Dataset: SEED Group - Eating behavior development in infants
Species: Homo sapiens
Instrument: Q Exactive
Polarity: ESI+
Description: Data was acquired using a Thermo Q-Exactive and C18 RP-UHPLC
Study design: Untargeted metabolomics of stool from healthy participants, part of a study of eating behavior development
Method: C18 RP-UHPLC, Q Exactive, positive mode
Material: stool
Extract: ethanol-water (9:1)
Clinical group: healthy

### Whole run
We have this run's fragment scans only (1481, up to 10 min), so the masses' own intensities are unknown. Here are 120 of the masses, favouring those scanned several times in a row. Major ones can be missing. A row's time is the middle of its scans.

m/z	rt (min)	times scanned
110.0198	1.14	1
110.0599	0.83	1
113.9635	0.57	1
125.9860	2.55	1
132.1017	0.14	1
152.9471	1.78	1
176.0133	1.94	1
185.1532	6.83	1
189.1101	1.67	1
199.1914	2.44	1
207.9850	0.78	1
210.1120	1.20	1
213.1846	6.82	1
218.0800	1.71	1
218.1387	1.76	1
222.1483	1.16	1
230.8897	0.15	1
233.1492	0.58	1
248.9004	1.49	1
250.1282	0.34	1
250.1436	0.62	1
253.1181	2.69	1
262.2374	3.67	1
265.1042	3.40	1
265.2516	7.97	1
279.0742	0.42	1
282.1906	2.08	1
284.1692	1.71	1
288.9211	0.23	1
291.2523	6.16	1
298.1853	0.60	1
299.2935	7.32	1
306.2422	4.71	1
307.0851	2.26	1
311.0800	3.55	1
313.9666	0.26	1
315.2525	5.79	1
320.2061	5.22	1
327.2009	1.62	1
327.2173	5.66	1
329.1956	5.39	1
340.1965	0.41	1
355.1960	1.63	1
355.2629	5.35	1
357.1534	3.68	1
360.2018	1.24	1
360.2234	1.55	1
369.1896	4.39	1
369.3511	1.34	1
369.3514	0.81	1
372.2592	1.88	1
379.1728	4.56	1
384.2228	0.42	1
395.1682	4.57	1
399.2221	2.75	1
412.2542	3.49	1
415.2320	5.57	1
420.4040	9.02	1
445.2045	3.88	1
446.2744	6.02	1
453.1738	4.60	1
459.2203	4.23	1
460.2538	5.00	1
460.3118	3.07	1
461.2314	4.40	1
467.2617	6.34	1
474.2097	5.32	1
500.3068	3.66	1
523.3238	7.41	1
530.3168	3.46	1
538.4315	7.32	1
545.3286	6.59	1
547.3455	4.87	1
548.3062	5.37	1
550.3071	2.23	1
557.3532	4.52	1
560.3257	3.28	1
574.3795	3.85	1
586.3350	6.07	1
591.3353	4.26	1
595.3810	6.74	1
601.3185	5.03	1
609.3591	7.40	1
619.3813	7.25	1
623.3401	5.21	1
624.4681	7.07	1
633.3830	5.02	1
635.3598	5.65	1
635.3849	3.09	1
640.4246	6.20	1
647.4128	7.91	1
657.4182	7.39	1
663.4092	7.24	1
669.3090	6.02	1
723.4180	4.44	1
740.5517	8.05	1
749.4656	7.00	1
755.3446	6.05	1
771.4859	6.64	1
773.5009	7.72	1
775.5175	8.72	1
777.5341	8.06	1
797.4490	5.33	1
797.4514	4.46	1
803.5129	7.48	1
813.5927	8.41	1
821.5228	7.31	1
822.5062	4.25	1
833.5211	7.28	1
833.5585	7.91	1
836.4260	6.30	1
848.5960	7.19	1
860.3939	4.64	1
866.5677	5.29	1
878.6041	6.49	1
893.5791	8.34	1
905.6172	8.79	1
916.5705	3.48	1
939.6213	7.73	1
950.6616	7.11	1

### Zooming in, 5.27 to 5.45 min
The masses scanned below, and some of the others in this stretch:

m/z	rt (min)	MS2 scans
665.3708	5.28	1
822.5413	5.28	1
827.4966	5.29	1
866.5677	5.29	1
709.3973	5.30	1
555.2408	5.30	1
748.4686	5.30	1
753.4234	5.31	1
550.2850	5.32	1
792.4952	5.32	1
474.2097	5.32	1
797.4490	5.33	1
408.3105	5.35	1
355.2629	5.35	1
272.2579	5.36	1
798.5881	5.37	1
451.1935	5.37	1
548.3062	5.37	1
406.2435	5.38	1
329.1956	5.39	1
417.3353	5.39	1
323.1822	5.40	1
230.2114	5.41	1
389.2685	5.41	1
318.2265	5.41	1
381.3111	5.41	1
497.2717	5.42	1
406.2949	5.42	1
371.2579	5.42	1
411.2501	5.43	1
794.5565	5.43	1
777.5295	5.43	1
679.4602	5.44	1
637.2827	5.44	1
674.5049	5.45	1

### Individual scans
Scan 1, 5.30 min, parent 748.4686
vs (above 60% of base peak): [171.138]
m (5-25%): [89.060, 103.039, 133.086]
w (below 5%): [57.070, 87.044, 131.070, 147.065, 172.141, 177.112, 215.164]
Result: Likely formula C34H66O16 ([M+NH4]+, ion C34H70NO16+). Likely class: Carboxylic acids and derivatives.
Chance of each structure for C34H66O16 [M+NH4]+: 46% CCCCCCCC(=O)OCCOCCOCCOCCOCCOCCOCCOCCOCCOCCOCCOCCOCC(=O)O; 54% other
Peaks: 87.044 C4H7O2+; 89.060 C4H9O2+; 103.039 C4H7O3+; 171.138 C10H19O2+

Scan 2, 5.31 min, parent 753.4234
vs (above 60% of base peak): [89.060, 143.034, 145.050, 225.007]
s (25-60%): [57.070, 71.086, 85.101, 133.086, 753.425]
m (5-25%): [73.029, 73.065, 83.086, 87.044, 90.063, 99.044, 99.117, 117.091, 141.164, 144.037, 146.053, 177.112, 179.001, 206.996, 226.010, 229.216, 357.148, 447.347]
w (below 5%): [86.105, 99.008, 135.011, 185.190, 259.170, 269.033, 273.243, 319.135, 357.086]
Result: Appears at about the same time as scan 1, and together they fit one molecule, C34H66O16, as [M+NH4]+ there and [M+Na]+ here. So this ion is probably C34H66NaO16+.
Peaks: 57.070 C4H9+; 71.086 C5H11+; 73.029 C3H5O2+; 73.065 C4H9O+; 83.086 C6H11+; 85.101 C6H13+; 87.044 C4H7O2+; 89.060 C4H9O2+; 99.008 C4H3O3+; 99.044 C5H7O2+; 99.117 C7H15+; 117.091 C6H13O2+; 141.164 C10H21+; 143.034 C6H7O4+; 145.050 C6H9O4+; 177.112 C8H17O4+; 185.190 C12H25O+; 229.216 C14H29O2+; 273.243 C16H33O3+; 357.148 C24H21O3+; 447.347 C26H48NaO4+; 753.425 C34H66NaO16+ precursor

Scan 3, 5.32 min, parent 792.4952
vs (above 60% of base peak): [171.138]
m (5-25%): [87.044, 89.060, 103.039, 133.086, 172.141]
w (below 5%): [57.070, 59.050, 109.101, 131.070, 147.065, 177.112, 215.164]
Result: Likely formula C36H70O17 ([M+NH4]+, ion C36H74NO17+). Likely class: Carboxylic acids and derivatives.
Peaks: 87.044 C4H7O2+; 89.060 C4H9O2+; 103.039 C4H7O3+; 171.138 C10H19O2+

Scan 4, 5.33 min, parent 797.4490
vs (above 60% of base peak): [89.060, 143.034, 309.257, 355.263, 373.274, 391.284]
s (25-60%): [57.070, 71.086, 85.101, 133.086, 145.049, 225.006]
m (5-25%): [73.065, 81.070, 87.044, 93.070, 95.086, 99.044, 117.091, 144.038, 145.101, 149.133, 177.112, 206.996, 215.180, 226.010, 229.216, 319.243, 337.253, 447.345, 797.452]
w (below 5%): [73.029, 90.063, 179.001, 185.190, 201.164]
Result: Comes out with scan 3, and together they fit one molecule, C36H70O17, as [M+NH4]+ there and [M+Na]+ here. So this ion is probably C36H70NaO17+.
Peaks: 57.070 C4H9+; 71.086 C5H11+; 73.029 C3H5O2+; 73.065 C4H9O+; 81.070 C6H9+; 85.101 C6H13+; 87.044 C4H7O2+; 89.060 C4H9O2+; 93.070 C7H9+; 95.086 C7H11+; 99.044 C5H7O2+; 117.091 C6H13O2+; 143.034 C6H7O4+; 145.049 C6H9O4+; 145.101 C11H13+; 149.133 C11H17+; 177.112 C8H17O4+; 185.190 C12H25O+; 201.164 C15H21+; 215.180 C16H23+; 229.216 C14H29O2+; 319.243 C24H31+; 337.253 C24H33O+; 355.263 C24H35O2+; 373.274 C24H37O3+; 391.284 C24H39O4+; 447.345 C26H48NaO4+; 797.452 C36H70NaO17+ precursor

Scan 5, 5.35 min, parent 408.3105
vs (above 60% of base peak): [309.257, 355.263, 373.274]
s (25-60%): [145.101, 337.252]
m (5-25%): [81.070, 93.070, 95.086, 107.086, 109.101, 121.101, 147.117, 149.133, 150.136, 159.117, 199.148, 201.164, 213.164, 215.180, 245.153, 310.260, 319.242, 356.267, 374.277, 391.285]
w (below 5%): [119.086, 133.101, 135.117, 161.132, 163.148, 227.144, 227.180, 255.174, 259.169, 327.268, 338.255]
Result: Level 3: C24H38O4 | [M+NH4]+ | 12-Ketolithocholic acid or isomer | CC(CCC(=O)O)C1CCC2C3CCC4CC(O)CCC4(C)C3CC(=O)C12C. (Lipids and lipid-like molecules > Steroids and steroid derivatives).
Peaks: 81.070 C6H9+; 93.070 C7H9+; 95.086 C7H11+; 107.086 C8H11+; 109.101 C8H13+; 119.086 C9H11+; 121.101 C9H13+; 135.117 C10H15+; 145.101 C11H13+; 147.117 C11H15+; 149.133 C11H17+; 159.117 C12H15+; 161.132 C12H17+; 163.148 C12H19+; 199.148 C15H19+; 201.164 C15H21+; 213.164 C16H21+; 215.180 C16H23+; 309.257 C23H33+; 337.252 C24H33O+; 355.263 C24H35O2+ loss of 2 H2O + NH3; 373.274 C24H37O3+ loss of H2O + NH3; 391.285 C24H39O4+ loss of NH3

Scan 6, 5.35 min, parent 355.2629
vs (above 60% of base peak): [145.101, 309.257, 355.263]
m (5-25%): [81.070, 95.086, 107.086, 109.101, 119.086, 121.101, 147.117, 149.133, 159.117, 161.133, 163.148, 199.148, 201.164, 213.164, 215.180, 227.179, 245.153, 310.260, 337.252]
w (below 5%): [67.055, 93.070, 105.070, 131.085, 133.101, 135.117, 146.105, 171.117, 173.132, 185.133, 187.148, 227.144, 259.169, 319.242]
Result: Comes out with scan 5, and the two masses fit one molecule, C24H38O4, as [M+NH4]+ there and [M+H-2H2O]+ here. So this ion is probably C24H35O2+.
Peaks: 81.070 C6H9+; 95.086 C7H11+; 107.086 C8H11+; 109.101 C8H13+; 119.086 C9H11+; 121.101 C9H13+; 135.117 C10H15+; 145.101 C11H13+; 147.117 C11H15+; 149.133 C11H17+; 159.117 C12H15+; 161.133 C12H17+; 163.148 C12H19+; 199.148 C15H19+; 201.164 C15H21+; 213.164 C16H21+; 215.180 C16H23+; 227.144 C16H19O+; 227.179 C17H23+; 245.153 C16H21O2+; 309.257 C23H33+ loss of CH2O2; 337.252 C24H33O+ loss of H2O; 355.263 C24H35O2+ precursor

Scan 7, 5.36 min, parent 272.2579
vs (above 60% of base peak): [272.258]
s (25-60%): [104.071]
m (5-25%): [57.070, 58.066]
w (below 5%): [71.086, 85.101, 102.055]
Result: Likely 2-(Dodecyldimethylammonio)acetate, CCCCCCCCCCCC[N+](C)(C)CC(=O)[O-] or a close isomer (C16H33NO2, [M+H]+). Likely class: Carboxylic acids and derivatives.
Peaks: 57.070 C4H9+; 58.066 C3H8N+; 71.086 C5H11+; 85.101 C6H13+; 104.071 C4H10NO2+; 272.258 C16H34NO2+ precursor

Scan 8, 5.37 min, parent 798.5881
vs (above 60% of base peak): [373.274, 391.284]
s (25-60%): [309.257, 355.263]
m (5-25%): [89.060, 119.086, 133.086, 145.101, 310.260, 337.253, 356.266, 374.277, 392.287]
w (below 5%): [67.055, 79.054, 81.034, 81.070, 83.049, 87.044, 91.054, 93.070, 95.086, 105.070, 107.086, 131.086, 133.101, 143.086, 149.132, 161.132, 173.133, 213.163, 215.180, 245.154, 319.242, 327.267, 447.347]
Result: Comes out with scan 5, and the two masses fit one molecule, C24H38O4, as [M+NH4]+ there and [2M+NH4]+ here. Likely 12-Ketolithocholic acid, CC(CCC(=O)O)C1CCC2C3CCC4CC(O)CCC4(C)C3CC(=O)C12C or a close isomer (C24H38O4, [2M+NH4]+). Likely class: Steroids and steroid derivatives. This ion alone may not settle the call.
Peaks: 81.070 C6H9+; 95.086 C7H11+; 105.070 C8H9+; 119.086 C9H11+; 145.101 C11H13+; 309.257 C23H33+; 337.253 C24H33O+; 355.263 C24H35O2+; 373.274 C24H37O3+; 391.284 C24H39O4+

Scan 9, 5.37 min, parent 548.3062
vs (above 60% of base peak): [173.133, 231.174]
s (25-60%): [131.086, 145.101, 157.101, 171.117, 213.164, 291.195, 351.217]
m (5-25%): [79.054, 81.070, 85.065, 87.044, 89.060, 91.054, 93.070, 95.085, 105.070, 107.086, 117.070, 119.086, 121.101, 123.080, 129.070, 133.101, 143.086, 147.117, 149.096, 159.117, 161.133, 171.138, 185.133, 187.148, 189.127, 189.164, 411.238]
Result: Likely formula C26H42O11 ([M+NH4]+, ion C26H46NO11+).
Peaks: 79.054 C6H7+; 81.070 C6H9+; 85.065 C5H9O+; 87.044 C4H7O2+; 89.060 C4H9O2+; 91.054 C7H7+; 93.070 C7H9+; 95.085 C7H11+; 105.070 C8H9+; 107.086 C8H11+; 117.070 C9H9+; 119.086 C9H11+; 121.101 C9H13+; 123.080 C8H11O+; 129.070 C10H9+; 131.086 C10H11+; 143.086 C11H11+; 145.101 C11H13+; 147.117 C11H15+; 149.096 C10H13O+; 157.101 C12H13+; 159.117 C12H15+; 161.133 C12H17+; 171.117 C13H15+; 171.138 C10H19O2+; 173.133 C13H17+; 185.133 C14H17+; 187.148 C14H19+; 189.127 C13H17O+; 189.164 C14H21+; 213.164 C16H21+; 231.174 C16H23O+; 291.195 C18H27O3+; 351.217 C20H31O5+; 411.238 C22H35O7+

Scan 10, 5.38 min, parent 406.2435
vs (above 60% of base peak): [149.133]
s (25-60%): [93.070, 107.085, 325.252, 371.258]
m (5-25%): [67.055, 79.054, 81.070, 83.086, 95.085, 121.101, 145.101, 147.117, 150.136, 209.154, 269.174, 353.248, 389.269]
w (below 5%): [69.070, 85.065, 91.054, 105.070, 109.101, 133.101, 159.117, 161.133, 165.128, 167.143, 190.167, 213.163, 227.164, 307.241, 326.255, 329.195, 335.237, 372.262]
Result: Likely formula C19H32O8 ([M+NH4]+, ion C19H36NO8+). Likely class: Carboxylic acids and derivatives.
Peaks: 67.055 C5H7+; 79.054 C6H7+; 81.070 C6H9+; 83.086 C6H11+; 93.070 C7H9+; 95.085 C7H11+; 107.085 C8H11+; 121.101 C9H13+; 145.101 C11H13+; 147.117 C11H15+; 149.133 C11H17+; 209.154 C13H21O2+; 269.174 C15H25O4+

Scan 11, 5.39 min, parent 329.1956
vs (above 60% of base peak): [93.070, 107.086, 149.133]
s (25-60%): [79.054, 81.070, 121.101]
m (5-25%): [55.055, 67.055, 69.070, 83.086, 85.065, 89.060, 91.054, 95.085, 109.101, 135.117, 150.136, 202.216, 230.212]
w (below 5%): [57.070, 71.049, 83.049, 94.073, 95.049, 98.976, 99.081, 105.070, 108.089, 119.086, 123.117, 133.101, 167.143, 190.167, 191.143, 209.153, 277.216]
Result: Likely formula C17H28O6 ([M+H]+, ion C17H29O6+). Likely class: Carboxylic acids and derivatives.
Peaks: 55.055 C4H7+; 57.070 C4H9+; 67.055 C5H7+; 69.070 C5H9+; 79.054 C6H7+; 81.070 C6H9+; 83.086 C6H11+; 85.065 C5H9O+; 89.060 C4H9O2+; 91.054 C7H7+; 93.070 C7H9+; 95.085 C7H11+; 107.086 C8H11+; 109.101 C8H13+; 121.101 C9H13+; 135.117 C10H15+; 149.133 C11H17+

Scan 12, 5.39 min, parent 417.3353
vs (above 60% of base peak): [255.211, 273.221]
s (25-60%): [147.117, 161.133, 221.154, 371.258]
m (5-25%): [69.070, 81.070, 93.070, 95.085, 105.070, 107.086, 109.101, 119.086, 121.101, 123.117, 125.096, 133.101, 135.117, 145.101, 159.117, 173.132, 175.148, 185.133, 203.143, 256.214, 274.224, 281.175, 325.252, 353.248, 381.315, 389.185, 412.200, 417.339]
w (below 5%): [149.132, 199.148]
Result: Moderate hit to Tigogenin, CC1CCC2(OC1)OC1CC3C4CCC5CC(O)CCC5(C)C4CCC3(C)C1C2C; C27H44O3 as [M+H]+. The formula is firmer than the structure. Compound class: Lipids and lipid-like molecules > Prenol lipids.
Peaks: 69.070 C5H9+; 81.070 C6H9+; 93.070 C7H9+; 95.085 C7H11+; 105.070 C8H9+; 107.086 C8H11+; 109.101 C8H13+; 119.086 C9H11+; 121.101 C9H13+; 123.117 C9H15+; 125.096 C8H13O+; 135.117 C10H15+; 145.101 C11H13+; 147.117 C11H15+; 149.132 C11H17+; 159.117 C12H15+; 161.133 C12H17+; 173.132 C13H17+; 199.148 C15H19+; 255.211 C19H27+; 273.221 C19H29O+; 417.339 C27H45O3+ precursor

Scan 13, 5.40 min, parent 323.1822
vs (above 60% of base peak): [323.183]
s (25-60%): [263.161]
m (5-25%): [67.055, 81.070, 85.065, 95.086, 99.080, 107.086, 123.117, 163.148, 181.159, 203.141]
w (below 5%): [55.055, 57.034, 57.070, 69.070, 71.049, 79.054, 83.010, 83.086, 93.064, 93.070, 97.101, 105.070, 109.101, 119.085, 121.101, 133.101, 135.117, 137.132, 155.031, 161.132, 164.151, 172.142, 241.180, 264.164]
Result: Likely formula C16H28O5 ([M+Na]+, ion C16H28NaO5+).
Peaks: 57.034 C3H5O+; 67.055 C5H7+; 69.070 C5H9+; 71.049 C4H7O+; 81.070 C6H9+; 83.086 C6H11+; 85.065 C5H9O+; 93.070 C7H9+; 95.086 C7H11+; 97.101 C7H13+; 99.080 C6H11O+; 107.086 C8H11+; 109.101 C8H13+; 121.101 C9H13+; 123.117 C9H15+; 135.117 C10H15+; 163.148 C12H19+; 181.159 C12H21O+; 203.141 C12H20NaO+; 263.161 C14H24NaO3+ loss of C2H4O2; 323.183 C16H28NaO5+ precursor

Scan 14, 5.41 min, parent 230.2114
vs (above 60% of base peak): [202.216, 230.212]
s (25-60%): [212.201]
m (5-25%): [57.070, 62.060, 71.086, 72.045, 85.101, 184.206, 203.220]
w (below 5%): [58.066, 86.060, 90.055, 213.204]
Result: Likely formula C13H27NO2 ([M+H]+, ion C13H28NO2+).
Peaks: 57.070 C4H9+; 62.060 C2H8NO+; 71.086 C5H11+; 72.045 C3H6NO+; 85.101 C6H13+; 184.206 C12H26N+ loss of CH2O2; 202.216 C12H28NO+ loss of CO; 212.201 C13H26NO+ loss of H2O; 230.212 C13H28NO2+ precursor

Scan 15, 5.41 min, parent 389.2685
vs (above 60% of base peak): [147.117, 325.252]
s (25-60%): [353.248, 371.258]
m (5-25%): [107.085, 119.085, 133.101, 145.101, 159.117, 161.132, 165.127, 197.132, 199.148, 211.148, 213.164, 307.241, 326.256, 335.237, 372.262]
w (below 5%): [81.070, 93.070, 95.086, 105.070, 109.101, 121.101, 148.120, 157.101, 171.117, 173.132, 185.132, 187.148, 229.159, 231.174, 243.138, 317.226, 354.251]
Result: Composition C24H37O4+; not identified further. Likely class: Steroids and steroid derivatives.
Peaks: 105.070 C8H9+; 107.085 C8H11+; 119.085 C9H11+; 145.101 C11H13+; 147.117 C11H15+; 157.101 C12H13+; 159.117 C12H15+; 161.132 C12H17+; 165.127 C11H17O+; 197.132 C15H17+; 199.148 C15H19+; 211.148 C16H19+; 213.164 C16H21+; 229.159 C16H21O+; 243.138 C16H19O2+; 307.241 C23H31+; 325.252 C23H33O+ loss of CH2O2 + H2O; 335.237 C24H31O+ loss of 3 H2O; 353.248 C24H33O2+ loss of 2 H2O; 371.258 C24H35O3+ loss of H2O

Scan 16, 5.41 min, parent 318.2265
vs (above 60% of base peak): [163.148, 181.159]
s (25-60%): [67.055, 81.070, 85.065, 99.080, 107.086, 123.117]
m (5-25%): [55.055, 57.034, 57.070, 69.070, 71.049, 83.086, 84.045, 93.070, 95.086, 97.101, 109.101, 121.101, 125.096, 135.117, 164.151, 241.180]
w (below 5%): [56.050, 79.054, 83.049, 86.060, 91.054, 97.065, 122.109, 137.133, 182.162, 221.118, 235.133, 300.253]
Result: Appears at about the same time as scan 13, and the two masses fit one molecule, C16H28O5, as [M+Na]+ there and [M+NH4]+ here. The ion is then C16H32NO5+.
Peaks: 55.055 C4H7+; 57.034 C3H5O+; 57.070 C4H9+; 67.055 C5H7+; 69.070 C5H9+; 71.049 C4H7O+; 81.070 C6H9+; 83.086 C6H11+; 85.065 C5H9O+; 93.070 C7H9+; 95.086 C7H11+; 97.101 C7H13+; 99.080 C6H11O+; 107.086 C8H11+; 109.101 C8H13+; 121.101 C9H13+; 123.117 C9H15+; 125.096 C8H13O+; 135.117 C10H15+; 163.148 C12H19+; 181.159 C12H21O+; 241.180 C14H25O3+ loss of C2H7NO2

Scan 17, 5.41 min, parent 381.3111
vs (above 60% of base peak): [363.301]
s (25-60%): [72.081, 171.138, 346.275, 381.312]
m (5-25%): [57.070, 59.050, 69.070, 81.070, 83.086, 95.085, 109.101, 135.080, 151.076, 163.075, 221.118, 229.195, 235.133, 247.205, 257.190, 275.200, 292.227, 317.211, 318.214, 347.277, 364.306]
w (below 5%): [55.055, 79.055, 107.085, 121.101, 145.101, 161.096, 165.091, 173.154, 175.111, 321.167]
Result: Best ion formula, uncertain: C22H41N2O3+.
Peaks: 55.055 C4H7+; 57.070 C4H9+; 59.050 C3H7O+; 69.070 C5H9+; 72.081 C4H10N+; 79.055 C6H7+; 81.070 C6H9+; 83.086 C6H11+; 95.085 C7H11+; 109.101 C8H13+; 121.101 C9H13+; 135.080 C9H11O+; 145.101 C11H13+; 151.076 C9H11O2+; 161.096 C11H13O+; 163.075 C10H11O2+; 165.091 C10H13O2+; 171.138 C10H19O2+; 173.154 C10H21O2+; 175.111 C12H15O+; 247.205 C17H27O+; 292.227 C18H30NO2+ loss of C4H11NO; 346.275 C22H36NO2+ loss of H2O + NH3; 363.301 C22H39N2O2+ loss of H2O; 381.312 C22H41N2O3+ precursor

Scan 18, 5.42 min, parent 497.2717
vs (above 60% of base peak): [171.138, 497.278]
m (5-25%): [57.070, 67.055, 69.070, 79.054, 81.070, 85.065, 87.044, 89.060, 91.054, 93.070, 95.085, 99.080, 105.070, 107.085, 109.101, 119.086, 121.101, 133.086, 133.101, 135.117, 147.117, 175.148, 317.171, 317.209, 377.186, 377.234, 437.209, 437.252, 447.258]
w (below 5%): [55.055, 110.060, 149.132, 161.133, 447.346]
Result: Formula candidates: C26H41O9+, score 0.15. Losses from the precursor: C2H4O2 to 437.252, C6H12O6 to 317.209. Low-mass fragments fit 147.117 C11H15+, 135.117 C10H15+, 121.101 C9H13+, 119.086 C9H11+, 109.101 C8H13+, 107.085 C8H11+, 105.070 C8H9+, 95.085 C7H11+, 93.070 C7H9+, 91.054 C7H7+, 89.060 C4H9O2+, 87.044 C4H7O2+, 81.070 C6H9+, 79.054 C6H7+, 69.070 C5H9+, 67.055 C5H7+, 57.070 C4H9+. Possible markers: 89.060 (polyethylene glycol unit).

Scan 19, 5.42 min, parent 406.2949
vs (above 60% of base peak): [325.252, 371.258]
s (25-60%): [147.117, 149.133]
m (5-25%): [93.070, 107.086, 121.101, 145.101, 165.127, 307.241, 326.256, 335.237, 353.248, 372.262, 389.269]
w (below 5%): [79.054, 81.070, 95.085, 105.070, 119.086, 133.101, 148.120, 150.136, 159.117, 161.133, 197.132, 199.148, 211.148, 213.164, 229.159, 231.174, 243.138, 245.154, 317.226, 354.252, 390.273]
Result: Composition C24H40NO4+; not identified further. Likely class: Steroids and steroid derivatives.
Peaks: 93.070 C7H9+; 107.086 C8H11+; 121.101 C9H13+; 145.101 C11H13+; 147.117 C11H15+; 149.133 C11H17+; 161.133 C12H17+; 165.127 C11H17O+; 199.148 C15H19+; 213.164 C16H21+; 307.241 C23H31+; 325.252 C23H33O+; 335.237 C24H31O+; 353.248 C24H33O2+ loss of 2 H2O + NH3; 371.258 C24H35O3+ loss of H2O + NH3; 389.269 C24H37O4+ loss of NH3

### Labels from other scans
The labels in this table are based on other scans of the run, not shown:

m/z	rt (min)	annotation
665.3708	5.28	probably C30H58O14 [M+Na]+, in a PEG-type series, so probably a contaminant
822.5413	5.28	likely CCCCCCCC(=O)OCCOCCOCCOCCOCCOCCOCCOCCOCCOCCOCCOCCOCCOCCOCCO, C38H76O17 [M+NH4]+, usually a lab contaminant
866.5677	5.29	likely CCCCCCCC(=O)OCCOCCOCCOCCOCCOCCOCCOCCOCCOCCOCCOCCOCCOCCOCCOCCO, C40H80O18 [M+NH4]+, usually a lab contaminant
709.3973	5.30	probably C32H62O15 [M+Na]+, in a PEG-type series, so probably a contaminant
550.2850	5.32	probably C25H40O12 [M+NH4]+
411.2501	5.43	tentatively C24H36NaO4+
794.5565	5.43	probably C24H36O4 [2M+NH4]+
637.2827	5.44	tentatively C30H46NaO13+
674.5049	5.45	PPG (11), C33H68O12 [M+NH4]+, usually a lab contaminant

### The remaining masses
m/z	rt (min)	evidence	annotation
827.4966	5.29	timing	probably [M+Na]+ of the molecule that gives 822.5413 (C38H76O17), usually a lab contaminant
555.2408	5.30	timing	probably [M+Na]+ of the molecule that gives 550.2850 (C25H40O12)
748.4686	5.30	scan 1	probably C34H66O16 [M+NH4]+
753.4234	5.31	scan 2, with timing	probably [M+Na]+ of the molecule that gives 748.4686 (C34H66O16)
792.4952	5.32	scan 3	probably C36H70O17 [M+NH4]+
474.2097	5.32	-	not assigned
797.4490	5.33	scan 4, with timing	probably [M+Na]+ of the molecule that gives 792.4952 (C36H70O17)
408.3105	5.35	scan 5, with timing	probably [M+NH4]+ of the molecule that gives 798.5881 (likely 12-Ketolithocholic acid or an isomer)
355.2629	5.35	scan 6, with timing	probably [M+H-2H2O]+ of the molecule that gives 798.5881 (likely 12-Ketolithocholic acid or an isomer)
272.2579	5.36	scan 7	likely 2-(Dodecyldimethylammonio)acetate or an isomer, C16H33NO2 [M+H]+, usually a lab contaminant
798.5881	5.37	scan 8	likely 12-Ketolithocholic acid or an isomer, C24H38O4 [2M+NH4]+
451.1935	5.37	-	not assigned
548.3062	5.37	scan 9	probably C26H42O11 [M+NH4]+
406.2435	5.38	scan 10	probably C19H32O8 [M+NH4]+
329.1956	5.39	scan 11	probably C17H28O6 [M+H]+
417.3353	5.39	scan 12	tentatively Tigogenin or an isomer, C27H44O3 [M+H]+
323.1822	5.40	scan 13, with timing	probably [M+Na]+ of the molecule that gives 318.2265 (C16H28O5)
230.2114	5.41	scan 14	probably C13H27NO2 [M+H]+
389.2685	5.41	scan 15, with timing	probably [M+H]+ of the molecule that gives 794.5565 (C24H36O4)
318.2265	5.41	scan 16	probably C16H28O5 [M+NH4]+
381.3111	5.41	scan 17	tentatively C22H41N2O3+
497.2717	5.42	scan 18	not assigned
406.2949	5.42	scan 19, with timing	probably [M+NH4]+ of the molecule that gives 794.5565 (C24H36O4)
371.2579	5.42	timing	probably [M+H-H2O]+ of the molecule that gives 794.5565 (C24H36O4)
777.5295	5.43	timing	probably [2M+H]+ of the molecule that gives 794.5565 (C24H36O4)
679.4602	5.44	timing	probably [M+Na]+ of the molecule that gives 674.5049 (PPG (11)), usually a lab contaminant

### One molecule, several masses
- At 5.28 min, 2 masses probably come from one molecule, likely CCCCCCCC(=O)OCCOCCOCCOCCOCCOCCOCCOCCOCCOCCOCCOCCOCCOCCOCCO (C38H76O17), usually a lab contaminant: 822.5413 [M+NH4]+ and 827.4966 [M+Na]+.
- At 5.30 min, 2 masses probably come from one molecule, C34H66O16: 748.4686 [M+NH4]+ and 753.4234 [M+Na]+.
- At 5.32 min, 2 masses probably come from one molecule, C25H40O12: 550.2850 [M+NH4]+ and 555.2408 [M+Na]+.
- At 5.32 min, 2 masses probably come from one molecule, C36H70O17: 792.4952 [M+NH4]+ and 797.4490 [M+Na]+.
- At 5.37 min, 3 masses probably come from one molecule, likely 12-Ketolithocholic acid or an isomer (C24H38O4): 798.5881 [2M+NH4]+, 408.3105 [M+NH4]+ and 355.2629 [M+H-2H2O]+.
- At 5.41 min, 2 masses probably come from one molecule, C16H28O5: 318.2265 [M+NH4]+ and 323.1822 [M+Na]+.
- At 5.43 min, 5 masses probably come from one molecule, C24H36O4: 794.5565 [2M+NH4]+, 389.2685 [M+H]+, 406.2949 [M+NH4]+, 371.2579 [M+H-H2O]+ and 777.5295 [2M+H]+.
- At 5.45 min, 2 masses probably come from one molecule, PPG (11) (C33H68O12), usually a lab contaminant: 674.5049 [M+NH4]+ and 679.4602 [M+Na]+.